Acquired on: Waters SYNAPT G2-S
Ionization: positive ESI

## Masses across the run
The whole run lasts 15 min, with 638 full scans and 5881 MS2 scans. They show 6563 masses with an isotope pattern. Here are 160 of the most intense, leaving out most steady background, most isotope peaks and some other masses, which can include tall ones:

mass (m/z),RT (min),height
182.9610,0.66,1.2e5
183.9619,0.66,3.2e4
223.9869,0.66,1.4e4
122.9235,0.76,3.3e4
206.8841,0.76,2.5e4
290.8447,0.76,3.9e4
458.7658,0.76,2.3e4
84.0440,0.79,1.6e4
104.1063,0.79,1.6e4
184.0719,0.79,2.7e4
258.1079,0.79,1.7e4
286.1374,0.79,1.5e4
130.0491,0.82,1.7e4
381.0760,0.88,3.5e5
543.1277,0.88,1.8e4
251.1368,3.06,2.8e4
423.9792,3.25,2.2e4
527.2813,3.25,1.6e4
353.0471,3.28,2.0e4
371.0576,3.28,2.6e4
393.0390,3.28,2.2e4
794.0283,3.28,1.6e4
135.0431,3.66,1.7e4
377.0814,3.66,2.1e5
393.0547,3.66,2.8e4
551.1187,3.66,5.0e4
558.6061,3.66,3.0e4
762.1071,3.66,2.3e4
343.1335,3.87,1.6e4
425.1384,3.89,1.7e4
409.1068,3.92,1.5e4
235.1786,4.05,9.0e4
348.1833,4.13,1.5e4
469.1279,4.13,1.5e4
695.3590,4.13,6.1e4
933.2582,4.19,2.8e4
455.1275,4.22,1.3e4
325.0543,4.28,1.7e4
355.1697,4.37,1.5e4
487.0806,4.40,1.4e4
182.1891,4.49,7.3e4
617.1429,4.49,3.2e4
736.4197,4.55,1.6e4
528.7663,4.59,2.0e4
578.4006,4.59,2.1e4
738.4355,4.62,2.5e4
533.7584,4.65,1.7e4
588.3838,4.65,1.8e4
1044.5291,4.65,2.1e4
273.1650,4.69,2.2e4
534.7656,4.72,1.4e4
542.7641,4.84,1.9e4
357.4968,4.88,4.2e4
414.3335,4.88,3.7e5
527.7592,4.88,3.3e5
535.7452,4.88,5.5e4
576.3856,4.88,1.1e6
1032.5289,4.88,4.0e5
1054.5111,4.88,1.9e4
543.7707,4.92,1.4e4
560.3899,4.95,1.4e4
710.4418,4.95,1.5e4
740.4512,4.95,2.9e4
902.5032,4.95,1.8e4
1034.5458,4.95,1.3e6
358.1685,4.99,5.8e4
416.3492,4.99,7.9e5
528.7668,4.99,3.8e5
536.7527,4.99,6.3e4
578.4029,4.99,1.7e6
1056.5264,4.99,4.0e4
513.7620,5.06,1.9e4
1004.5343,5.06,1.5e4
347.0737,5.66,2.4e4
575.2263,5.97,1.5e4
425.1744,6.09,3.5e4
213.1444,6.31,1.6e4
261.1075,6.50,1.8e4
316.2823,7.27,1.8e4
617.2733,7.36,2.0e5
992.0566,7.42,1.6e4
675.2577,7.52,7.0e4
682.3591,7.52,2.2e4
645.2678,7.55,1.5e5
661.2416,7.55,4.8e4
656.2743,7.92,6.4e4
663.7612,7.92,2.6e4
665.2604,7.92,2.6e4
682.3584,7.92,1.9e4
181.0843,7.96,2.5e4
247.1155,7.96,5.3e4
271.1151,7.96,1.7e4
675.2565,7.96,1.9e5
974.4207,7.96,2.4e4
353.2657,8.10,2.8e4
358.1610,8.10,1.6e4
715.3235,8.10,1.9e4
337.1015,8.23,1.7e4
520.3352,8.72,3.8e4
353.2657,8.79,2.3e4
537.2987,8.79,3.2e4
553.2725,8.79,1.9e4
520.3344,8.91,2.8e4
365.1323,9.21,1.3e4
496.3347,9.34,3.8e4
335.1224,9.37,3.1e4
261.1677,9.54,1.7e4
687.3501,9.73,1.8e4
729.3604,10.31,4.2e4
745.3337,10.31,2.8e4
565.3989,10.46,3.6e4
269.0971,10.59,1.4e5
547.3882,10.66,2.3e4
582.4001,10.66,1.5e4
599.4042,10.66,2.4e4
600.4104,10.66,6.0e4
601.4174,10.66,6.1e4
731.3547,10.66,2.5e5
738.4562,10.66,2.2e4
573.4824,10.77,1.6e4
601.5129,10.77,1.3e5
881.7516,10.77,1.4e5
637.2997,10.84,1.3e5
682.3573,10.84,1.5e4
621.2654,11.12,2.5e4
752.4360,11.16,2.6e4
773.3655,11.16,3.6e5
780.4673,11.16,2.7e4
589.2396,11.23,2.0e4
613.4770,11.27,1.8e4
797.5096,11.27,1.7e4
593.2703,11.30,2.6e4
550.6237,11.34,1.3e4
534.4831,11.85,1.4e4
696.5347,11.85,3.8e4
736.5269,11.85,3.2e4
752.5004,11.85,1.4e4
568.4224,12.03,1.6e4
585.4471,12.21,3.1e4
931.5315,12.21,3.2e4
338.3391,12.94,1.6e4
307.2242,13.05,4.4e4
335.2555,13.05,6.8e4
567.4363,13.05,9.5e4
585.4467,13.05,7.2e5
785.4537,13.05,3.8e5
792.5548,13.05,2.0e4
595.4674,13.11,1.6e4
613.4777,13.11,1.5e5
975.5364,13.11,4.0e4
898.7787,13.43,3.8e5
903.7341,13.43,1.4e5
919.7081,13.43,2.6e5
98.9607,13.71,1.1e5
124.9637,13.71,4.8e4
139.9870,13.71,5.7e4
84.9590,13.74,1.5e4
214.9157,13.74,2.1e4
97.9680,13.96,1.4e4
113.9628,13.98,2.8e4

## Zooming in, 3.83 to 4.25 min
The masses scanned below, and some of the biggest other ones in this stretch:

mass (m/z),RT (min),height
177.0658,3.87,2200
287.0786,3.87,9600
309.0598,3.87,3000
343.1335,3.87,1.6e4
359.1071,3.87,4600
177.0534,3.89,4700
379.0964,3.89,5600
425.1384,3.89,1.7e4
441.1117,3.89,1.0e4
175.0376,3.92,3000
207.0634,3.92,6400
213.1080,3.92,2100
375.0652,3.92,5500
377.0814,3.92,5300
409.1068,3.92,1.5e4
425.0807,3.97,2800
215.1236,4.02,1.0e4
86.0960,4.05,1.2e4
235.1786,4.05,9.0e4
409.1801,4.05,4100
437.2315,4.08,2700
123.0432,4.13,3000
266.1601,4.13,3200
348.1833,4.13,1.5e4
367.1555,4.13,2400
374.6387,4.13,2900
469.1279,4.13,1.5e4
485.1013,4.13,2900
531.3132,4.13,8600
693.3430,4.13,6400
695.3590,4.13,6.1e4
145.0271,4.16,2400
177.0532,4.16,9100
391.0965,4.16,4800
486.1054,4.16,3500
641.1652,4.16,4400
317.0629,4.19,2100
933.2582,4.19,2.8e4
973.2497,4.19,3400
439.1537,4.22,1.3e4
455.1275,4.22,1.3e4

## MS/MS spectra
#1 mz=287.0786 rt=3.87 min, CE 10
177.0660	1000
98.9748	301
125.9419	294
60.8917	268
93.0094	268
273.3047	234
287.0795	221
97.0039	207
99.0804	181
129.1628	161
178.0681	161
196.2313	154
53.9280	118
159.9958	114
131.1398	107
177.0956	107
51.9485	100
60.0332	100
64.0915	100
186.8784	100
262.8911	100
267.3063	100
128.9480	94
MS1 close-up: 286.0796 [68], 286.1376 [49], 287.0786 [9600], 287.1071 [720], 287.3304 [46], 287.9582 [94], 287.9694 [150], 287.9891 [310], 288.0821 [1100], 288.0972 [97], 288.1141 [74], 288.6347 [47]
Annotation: [M+H]+ of C9H20O6P2, probably CCC1(COP(C)(=O)OC)COP(C)(=O)OC1.
Chance of each structure for C9H20O6P2 [M+H]+: CCC1(COP(C)(=O)OC)COP(C)(=O)OC1 (0.72) | none of these (0.28)
Peak assignments: m/z 287.0795 precursor | m/z 177.0660 C7H14O3P+ | m/z 129.1628 C9H21+ | m/z 99.0804 C6H11O+ | m/z 97.0039 CH6O3P+

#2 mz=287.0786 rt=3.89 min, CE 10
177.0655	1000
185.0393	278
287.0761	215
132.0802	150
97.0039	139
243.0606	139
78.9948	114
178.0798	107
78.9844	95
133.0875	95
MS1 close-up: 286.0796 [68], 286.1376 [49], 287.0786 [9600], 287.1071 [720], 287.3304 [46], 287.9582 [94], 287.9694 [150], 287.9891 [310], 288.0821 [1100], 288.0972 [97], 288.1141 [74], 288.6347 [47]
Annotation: Formula candidates: C10H15N4O4S+ 0.37. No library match.

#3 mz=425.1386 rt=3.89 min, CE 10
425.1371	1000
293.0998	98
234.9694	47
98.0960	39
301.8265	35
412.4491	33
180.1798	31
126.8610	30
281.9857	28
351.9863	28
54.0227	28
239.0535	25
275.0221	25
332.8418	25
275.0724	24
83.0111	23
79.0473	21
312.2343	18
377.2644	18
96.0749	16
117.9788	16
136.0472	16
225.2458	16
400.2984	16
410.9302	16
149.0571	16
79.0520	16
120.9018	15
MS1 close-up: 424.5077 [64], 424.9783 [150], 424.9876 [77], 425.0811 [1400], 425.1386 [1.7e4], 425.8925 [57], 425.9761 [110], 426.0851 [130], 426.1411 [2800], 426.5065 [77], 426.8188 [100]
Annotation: Tentative composition C18H26NaO10+.

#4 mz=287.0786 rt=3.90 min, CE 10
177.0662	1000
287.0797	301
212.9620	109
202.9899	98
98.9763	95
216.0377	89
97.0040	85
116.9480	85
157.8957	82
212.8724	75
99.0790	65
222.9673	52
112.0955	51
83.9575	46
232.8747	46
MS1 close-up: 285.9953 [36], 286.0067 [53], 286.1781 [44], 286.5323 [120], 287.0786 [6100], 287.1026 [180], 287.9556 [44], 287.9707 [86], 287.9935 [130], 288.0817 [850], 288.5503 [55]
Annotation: [M+H]+ of C9H20O6P2, probably CCC1(COP(C)(=O)OC)COP(C)(=O)OC1.
Peak assignments: m/z 287.0797 precursor | m/z 177.0662 C7H14O3P+ | m/z 99.0790 C6H11O+ | m/z 97.0040 CH6O3P+

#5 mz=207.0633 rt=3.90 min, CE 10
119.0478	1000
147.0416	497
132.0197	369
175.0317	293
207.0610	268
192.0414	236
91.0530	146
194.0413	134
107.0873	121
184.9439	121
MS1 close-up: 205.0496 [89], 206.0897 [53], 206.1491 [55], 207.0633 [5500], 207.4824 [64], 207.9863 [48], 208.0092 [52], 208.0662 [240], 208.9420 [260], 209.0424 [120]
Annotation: Composition C11H11O4+; not identified further.
Chance of each structure for C11H12O5 [M+H-H2O]+: Sinapic acid, COc1cc(C=CC(=O)O)cc(OC)c1O (0.15) | none of these (0.85)
Peak assignments: m/z 192.0414 C10H8O4+• | m/z 119.0478 C8H7O+ | m/z 91.0530 C7H7+

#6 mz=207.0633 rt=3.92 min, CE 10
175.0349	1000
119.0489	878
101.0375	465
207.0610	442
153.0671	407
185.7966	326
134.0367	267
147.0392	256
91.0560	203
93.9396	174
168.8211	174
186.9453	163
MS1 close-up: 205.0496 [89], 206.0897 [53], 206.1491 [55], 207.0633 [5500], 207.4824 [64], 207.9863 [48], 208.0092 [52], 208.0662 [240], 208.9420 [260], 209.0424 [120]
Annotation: Composition C11H11O4+; not identified further. Some main peaks are unassigned, so the spectrum may be mixed.

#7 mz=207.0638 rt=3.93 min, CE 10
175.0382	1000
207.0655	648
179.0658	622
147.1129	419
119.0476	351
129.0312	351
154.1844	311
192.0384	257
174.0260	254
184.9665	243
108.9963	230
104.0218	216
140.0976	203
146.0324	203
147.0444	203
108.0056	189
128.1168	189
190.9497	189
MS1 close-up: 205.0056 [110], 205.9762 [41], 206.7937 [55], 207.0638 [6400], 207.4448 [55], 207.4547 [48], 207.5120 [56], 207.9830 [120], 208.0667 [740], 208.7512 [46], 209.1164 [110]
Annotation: Composition C11H11O4+; not identified further. Some main peaks are unassigned, so the spectrum may be mixed.

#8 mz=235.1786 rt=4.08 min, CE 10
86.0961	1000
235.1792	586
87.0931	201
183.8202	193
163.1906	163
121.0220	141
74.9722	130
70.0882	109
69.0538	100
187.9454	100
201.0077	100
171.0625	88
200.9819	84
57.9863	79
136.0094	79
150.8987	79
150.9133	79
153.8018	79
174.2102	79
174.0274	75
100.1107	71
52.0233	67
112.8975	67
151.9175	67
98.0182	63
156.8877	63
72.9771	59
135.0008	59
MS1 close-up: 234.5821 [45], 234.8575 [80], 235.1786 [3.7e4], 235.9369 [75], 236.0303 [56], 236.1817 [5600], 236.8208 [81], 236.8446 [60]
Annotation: Tentative composition C14H23N2O+.

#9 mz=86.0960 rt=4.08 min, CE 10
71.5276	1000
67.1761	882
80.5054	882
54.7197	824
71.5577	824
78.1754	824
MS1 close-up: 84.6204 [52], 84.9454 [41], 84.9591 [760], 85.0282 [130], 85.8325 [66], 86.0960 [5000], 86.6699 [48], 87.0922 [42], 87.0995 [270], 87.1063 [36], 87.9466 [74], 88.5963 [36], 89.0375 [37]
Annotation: Appears at about the same time as scan 8, whose fragments include this mass, so it may be a piece formed before the scan. From this scan alone: Tentative composition C5H12N+. Possibly formed in the source. Some main peaks are unassigned, so the spectrum may be mixed.

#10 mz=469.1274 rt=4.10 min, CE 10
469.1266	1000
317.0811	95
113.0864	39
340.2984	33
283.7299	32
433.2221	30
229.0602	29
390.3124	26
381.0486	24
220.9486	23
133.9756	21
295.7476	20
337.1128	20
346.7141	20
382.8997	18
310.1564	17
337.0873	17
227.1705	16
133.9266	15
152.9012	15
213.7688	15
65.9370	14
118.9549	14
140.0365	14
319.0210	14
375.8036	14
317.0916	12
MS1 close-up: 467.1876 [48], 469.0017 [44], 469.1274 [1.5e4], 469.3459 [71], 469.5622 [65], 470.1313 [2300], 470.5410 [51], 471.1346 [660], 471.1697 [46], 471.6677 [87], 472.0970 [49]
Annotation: Tentative composition C19H26NaO12+.

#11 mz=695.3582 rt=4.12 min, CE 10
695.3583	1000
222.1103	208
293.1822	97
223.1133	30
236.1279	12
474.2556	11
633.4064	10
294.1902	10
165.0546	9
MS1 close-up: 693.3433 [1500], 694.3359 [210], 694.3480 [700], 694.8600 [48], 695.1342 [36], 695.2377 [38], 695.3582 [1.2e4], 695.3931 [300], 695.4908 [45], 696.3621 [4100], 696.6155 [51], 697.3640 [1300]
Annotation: Likely formula C37H50N4O9 ([M+H]+, ion C37H51N4O9+). Class: Phenols.
Chance of each structure for C37H50N4O9 [M+H]+: NCCCN(CCCCN(CCCNC(=O)CCc1ccc(O)c(O)c1)C(=O)CCc1ccc(O)c(O)c1)C(=O)CCc1ccc(O)c(O)c1 (0.19) | O=C(CCc1ccc(O)c(O)c1)NCCCNCCCCN(CCCNC(=O)CCc1ccc(O)c(O)c1)C(=O)CCc1ccc(O)c(O)c1 (in silico) (0.19) | none of these (0.62)
Peak assignments: m/z 695.3583 precursor | m/z 294.1902 C13H28NO6+ | m/z 236.1279 C13H18NO3+ | m/z 165.0546 C9H9O3+

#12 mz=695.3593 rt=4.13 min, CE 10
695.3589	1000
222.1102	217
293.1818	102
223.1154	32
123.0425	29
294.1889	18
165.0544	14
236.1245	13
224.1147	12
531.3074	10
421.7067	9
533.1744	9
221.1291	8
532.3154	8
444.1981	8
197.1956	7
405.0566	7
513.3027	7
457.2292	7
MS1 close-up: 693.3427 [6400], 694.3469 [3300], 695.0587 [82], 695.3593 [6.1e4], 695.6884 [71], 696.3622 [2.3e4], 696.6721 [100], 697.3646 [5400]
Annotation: Likely formula C37H50N4O9 ([M+H]+, ion C37H51N4O9+). Class: Phenols.
Chance of each structure for C37H50N4O9 [M+H]+: NCCCN(CCCCN(CCCNC(=O)CCc1ccc(O)c(O)c1)C(=O)CCc1ccc(O)c(O)c1)C(=O)CCc1ccc(O)c(O)c1 (0.19) | O=C(CCc1ccc(O)c(O)c1)NCCCNCCCCN(CCCNC(=O)CCc1ccc(O)c(O)c1)C(=O)CCc1ccc(O)c(O)c1 (in silico) (0.19) | none of these (0.62)
Peak assignments: m/z 695.3589 precursor | m/z 294.1889 C13H28NO6+ | m/z 293.1818 C11H25N4O5+ | m/z 165.0544 C9H9O3+

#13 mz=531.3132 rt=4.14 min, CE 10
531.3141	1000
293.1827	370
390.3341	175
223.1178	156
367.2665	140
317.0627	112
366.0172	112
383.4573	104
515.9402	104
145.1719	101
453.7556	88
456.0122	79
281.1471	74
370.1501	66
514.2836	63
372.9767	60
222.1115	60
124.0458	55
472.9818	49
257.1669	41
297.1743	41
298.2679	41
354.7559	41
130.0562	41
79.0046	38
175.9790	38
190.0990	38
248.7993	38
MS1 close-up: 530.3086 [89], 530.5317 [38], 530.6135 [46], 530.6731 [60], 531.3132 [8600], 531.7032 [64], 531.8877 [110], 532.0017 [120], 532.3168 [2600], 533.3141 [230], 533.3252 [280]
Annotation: Tentative composition C28H43N4O6+.

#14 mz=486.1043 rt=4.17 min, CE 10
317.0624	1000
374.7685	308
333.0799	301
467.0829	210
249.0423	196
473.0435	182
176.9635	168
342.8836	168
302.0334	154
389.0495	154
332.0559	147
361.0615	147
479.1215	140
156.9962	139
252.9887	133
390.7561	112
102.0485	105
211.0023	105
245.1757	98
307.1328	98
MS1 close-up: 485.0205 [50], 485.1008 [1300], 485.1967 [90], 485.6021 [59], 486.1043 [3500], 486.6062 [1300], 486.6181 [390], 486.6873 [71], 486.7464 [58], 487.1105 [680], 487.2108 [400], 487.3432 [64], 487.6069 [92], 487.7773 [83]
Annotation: Likely multiply charged ion. This ion alone may not settle the call.

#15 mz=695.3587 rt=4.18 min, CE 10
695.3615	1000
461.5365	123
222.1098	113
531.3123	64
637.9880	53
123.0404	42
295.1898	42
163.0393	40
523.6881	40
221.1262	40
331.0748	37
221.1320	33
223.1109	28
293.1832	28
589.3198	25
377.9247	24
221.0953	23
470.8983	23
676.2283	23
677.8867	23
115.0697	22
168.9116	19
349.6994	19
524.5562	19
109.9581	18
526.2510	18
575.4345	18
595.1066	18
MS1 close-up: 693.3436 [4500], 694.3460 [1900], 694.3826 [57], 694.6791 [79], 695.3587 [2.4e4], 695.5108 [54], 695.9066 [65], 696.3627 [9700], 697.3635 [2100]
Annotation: Tentative composition C37H51N4O9+. This scan alone may not settle the call.

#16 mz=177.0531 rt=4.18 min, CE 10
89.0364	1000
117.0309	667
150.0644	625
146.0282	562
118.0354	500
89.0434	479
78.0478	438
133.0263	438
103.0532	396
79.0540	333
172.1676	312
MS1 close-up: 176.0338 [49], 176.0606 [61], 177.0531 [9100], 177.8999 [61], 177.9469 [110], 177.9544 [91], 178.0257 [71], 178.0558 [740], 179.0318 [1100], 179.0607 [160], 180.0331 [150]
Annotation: Tentative composition C10H9O3+. Some main peaks are unassigned, so the spectrum may be mixed.

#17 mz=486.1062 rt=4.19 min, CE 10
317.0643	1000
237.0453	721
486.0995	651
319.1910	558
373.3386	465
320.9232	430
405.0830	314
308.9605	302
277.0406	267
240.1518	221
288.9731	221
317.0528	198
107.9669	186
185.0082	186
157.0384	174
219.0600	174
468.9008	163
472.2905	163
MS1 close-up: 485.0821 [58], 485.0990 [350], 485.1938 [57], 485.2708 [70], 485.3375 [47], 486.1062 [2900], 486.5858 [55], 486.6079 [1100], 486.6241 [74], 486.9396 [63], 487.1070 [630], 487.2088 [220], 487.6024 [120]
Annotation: Likely multiply charged ion. This ion alone may not settle the call.

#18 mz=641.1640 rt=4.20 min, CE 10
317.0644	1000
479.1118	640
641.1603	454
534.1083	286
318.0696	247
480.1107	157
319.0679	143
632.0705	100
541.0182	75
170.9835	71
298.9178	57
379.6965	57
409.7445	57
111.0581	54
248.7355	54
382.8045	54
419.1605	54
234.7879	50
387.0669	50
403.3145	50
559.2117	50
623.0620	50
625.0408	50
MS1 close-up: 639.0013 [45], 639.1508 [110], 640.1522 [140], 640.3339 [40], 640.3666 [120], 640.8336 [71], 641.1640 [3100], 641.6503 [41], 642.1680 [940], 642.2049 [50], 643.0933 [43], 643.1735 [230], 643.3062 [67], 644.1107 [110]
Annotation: Composition C28H33O17+; not identified further. This scan alone may not settle the call.

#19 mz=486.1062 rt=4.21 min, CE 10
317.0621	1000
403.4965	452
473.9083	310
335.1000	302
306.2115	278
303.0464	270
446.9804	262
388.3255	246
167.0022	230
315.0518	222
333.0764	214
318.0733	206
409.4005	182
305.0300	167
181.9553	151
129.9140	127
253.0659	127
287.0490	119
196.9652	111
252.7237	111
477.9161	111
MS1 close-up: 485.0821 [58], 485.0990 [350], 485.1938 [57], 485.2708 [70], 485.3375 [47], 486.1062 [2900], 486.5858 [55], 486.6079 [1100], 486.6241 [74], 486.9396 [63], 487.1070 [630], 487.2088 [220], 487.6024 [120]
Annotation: Likely multiply charged ion. This ion alone may not settle the call.

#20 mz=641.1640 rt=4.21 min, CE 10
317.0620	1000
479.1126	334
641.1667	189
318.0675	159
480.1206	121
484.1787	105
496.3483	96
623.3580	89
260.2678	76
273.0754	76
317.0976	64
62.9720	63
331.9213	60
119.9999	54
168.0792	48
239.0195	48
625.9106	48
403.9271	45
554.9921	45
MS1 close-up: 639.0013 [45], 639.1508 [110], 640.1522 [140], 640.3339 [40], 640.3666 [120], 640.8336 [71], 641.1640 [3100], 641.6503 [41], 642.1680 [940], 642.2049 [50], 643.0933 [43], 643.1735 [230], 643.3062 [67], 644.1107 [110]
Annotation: Composition C28H33O17+; not identified further. This scan alone may not settle the call.

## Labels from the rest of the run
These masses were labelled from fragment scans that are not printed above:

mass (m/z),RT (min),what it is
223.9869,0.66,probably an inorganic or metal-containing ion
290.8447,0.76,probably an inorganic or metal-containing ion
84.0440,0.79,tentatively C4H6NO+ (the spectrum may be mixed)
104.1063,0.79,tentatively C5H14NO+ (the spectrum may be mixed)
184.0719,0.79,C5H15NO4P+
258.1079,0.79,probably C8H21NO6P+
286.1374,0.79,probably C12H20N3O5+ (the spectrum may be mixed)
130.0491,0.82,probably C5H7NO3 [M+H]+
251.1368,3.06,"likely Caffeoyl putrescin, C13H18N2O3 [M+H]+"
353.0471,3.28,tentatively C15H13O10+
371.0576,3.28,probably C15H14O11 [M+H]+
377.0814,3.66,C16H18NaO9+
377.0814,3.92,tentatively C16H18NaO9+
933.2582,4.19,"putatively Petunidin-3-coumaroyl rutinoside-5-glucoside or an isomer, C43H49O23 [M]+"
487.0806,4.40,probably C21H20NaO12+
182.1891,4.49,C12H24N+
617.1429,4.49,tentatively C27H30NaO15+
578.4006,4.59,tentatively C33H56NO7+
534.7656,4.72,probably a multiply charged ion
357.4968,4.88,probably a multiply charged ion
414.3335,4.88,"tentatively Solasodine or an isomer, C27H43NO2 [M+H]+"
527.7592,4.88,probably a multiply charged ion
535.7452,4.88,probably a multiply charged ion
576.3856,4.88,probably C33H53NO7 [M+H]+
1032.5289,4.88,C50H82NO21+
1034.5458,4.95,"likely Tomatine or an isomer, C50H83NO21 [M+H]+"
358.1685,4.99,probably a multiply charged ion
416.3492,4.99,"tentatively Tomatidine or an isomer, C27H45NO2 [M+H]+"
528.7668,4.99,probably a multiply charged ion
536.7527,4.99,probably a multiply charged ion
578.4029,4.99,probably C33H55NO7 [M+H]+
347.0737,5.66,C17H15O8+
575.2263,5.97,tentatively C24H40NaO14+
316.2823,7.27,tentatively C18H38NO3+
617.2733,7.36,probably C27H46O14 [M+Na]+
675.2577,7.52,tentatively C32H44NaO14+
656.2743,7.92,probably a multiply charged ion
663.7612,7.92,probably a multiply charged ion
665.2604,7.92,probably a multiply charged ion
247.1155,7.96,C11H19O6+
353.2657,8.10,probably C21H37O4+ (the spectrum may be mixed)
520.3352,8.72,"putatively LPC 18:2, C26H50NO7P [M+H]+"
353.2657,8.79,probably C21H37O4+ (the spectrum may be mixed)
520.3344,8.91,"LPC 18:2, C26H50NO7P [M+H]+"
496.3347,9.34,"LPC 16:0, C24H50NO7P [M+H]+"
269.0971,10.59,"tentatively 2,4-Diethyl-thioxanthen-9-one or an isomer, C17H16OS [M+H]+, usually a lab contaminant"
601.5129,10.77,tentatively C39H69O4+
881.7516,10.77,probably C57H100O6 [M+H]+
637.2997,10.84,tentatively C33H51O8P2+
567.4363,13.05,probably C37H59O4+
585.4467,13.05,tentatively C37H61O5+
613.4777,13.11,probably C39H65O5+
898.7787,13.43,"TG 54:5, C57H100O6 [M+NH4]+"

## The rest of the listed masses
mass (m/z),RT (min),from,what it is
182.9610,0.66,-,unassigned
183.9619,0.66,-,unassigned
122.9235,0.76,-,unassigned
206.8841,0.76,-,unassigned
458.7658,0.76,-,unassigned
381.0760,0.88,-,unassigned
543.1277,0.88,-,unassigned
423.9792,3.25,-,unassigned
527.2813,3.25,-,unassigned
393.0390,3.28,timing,probably [M+Na]+ of the molecule that gives 371.0576 (C15H14O11)
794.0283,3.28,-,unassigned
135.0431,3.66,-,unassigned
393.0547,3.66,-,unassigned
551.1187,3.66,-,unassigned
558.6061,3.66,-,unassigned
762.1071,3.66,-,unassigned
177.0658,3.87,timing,"probably an in-source fragment of the molecule that gives 287.0786 (likely CCC1(COP(C)(=O)OC)COP(C)(=O)OC1), usually a lab contaminant"
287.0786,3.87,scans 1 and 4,"likely CCC1(COP(C)(=O)OC)COP(C)(=O)OC1, C9H20O6P2 [M+H]+, usually a lab contaminant"
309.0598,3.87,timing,"probably [M+Na]+ of the molecule that gives 287.0786 (likely CCC1(COP(C)(=O)OC)COP(C)(=O)OC1), usually a lab contaminant"
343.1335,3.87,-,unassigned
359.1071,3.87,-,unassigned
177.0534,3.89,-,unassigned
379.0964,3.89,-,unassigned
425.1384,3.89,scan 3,tentatively C18H26NaO10+
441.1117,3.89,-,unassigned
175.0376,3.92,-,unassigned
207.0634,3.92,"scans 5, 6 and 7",C11H11O4+
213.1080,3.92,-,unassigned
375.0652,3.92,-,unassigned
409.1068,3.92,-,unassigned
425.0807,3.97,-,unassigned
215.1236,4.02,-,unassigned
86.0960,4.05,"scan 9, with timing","C5H12N+, probably an in-source fragment of the molecule that gives 235.1786 (tentatively C14H23N2O+)"
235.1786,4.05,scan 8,tentatively C14H23N2O+
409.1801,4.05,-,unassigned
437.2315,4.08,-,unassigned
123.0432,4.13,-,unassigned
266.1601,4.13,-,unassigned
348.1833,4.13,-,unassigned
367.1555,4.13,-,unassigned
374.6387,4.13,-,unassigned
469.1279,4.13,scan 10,tentatively C19H26NaO12+
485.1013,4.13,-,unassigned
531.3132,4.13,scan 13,tentatively C28H43N4O6+
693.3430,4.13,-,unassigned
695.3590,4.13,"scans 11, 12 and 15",probably C37H50N4O9 [M+H]+
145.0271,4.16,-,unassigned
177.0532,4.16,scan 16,tentatively C10H9O3+ (the spectrum may be mixed)
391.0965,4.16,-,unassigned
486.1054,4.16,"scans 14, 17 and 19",probably a multiply charged ion
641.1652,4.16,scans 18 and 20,probably C28H33O17+
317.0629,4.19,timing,probably an in-source fragment of the molecule that gives 641.1652 (C28H33O17+)
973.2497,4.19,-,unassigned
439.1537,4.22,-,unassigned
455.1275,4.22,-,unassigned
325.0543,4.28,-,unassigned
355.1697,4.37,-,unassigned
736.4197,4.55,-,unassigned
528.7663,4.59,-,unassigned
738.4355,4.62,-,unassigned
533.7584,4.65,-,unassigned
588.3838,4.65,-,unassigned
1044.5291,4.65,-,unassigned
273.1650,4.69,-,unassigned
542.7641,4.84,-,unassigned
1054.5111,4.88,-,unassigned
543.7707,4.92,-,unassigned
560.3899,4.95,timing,probably [M+H-H2O]+ of the molecule that gives 578.4029 (C33H55NO7)
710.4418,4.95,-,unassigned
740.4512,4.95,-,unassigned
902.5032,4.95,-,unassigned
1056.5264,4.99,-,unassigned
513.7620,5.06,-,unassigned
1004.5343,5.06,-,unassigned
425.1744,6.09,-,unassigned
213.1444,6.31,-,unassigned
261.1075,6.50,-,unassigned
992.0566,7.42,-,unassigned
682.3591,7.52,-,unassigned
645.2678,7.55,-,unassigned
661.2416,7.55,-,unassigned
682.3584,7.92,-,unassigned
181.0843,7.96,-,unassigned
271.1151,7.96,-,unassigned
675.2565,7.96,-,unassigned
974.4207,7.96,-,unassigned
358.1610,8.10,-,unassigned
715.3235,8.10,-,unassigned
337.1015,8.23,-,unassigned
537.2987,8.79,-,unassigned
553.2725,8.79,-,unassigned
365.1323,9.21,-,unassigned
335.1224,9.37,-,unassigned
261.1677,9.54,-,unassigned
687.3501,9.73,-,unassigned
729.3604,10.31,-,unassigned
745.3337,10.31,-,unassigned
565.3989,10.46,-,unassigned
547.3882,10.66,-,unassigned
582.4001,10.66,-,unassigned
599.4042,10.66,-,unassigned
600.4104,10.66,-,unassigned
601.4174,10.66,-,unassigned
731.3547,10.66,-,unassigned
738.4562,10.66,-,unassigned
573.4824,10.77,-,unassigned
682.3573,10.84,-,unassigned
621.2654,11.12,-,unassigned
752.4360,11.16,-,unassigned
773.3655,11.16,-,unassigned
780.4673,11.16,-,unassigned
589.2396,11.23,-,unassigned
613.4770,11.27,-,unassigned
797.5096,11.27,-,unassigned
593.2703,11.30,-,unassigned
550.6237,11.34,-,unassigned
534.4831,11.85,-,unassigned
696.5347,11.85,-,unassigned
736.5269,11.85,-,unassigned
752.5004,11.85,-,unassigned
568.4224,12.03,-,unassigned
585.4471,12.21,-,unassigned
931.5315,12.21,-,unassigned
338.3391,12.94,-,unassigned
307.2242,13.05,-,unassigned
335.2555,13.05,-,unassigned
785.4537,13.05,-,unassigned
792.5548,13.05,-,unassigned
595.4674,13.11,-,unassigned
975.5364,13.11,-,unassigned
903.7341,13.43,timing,probably [M+Na]+ of the molecule that gives 898.7787 (TG 54:5)
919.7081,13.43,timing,probably [M+K]+ of the molecule that gives 898.7787 (TG 54:5)
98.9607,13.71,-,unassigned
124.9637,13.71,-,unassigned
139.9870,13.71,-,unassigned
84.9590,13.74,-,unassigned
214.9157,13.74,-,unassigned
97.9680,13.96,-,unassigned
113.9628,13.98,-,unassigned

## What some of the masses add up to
- At 3.28 min, 2 masses probably come from one molecule, C15H14O11: 371.0576 [M+H]+ and 393.0390 [M+Na]+.
- At 3.87 min, 3 masses probably come from one molecule, likely CCC1(COP(C)(=O)OC)COP(C)(=O)OC1 (C9H20O6P2), usually a lab contaminant: 287.0786 [M+H]+, 309.0598 [M+Na]+ and 177.0658 fragment.
- At 4.99 min, 2 masses probably come from one molecule, C33H55NO7: 578.4029 [M+H]+ and 560.3899 [M+H-H2O]+.
- At 13.43 min, 3 masses probably come from one molecule, TG 54:5 (C57H100O6): 898.7787 [M+NH4]+, 903.7341 [M+Na]+ and 919.7081 [M+K]+.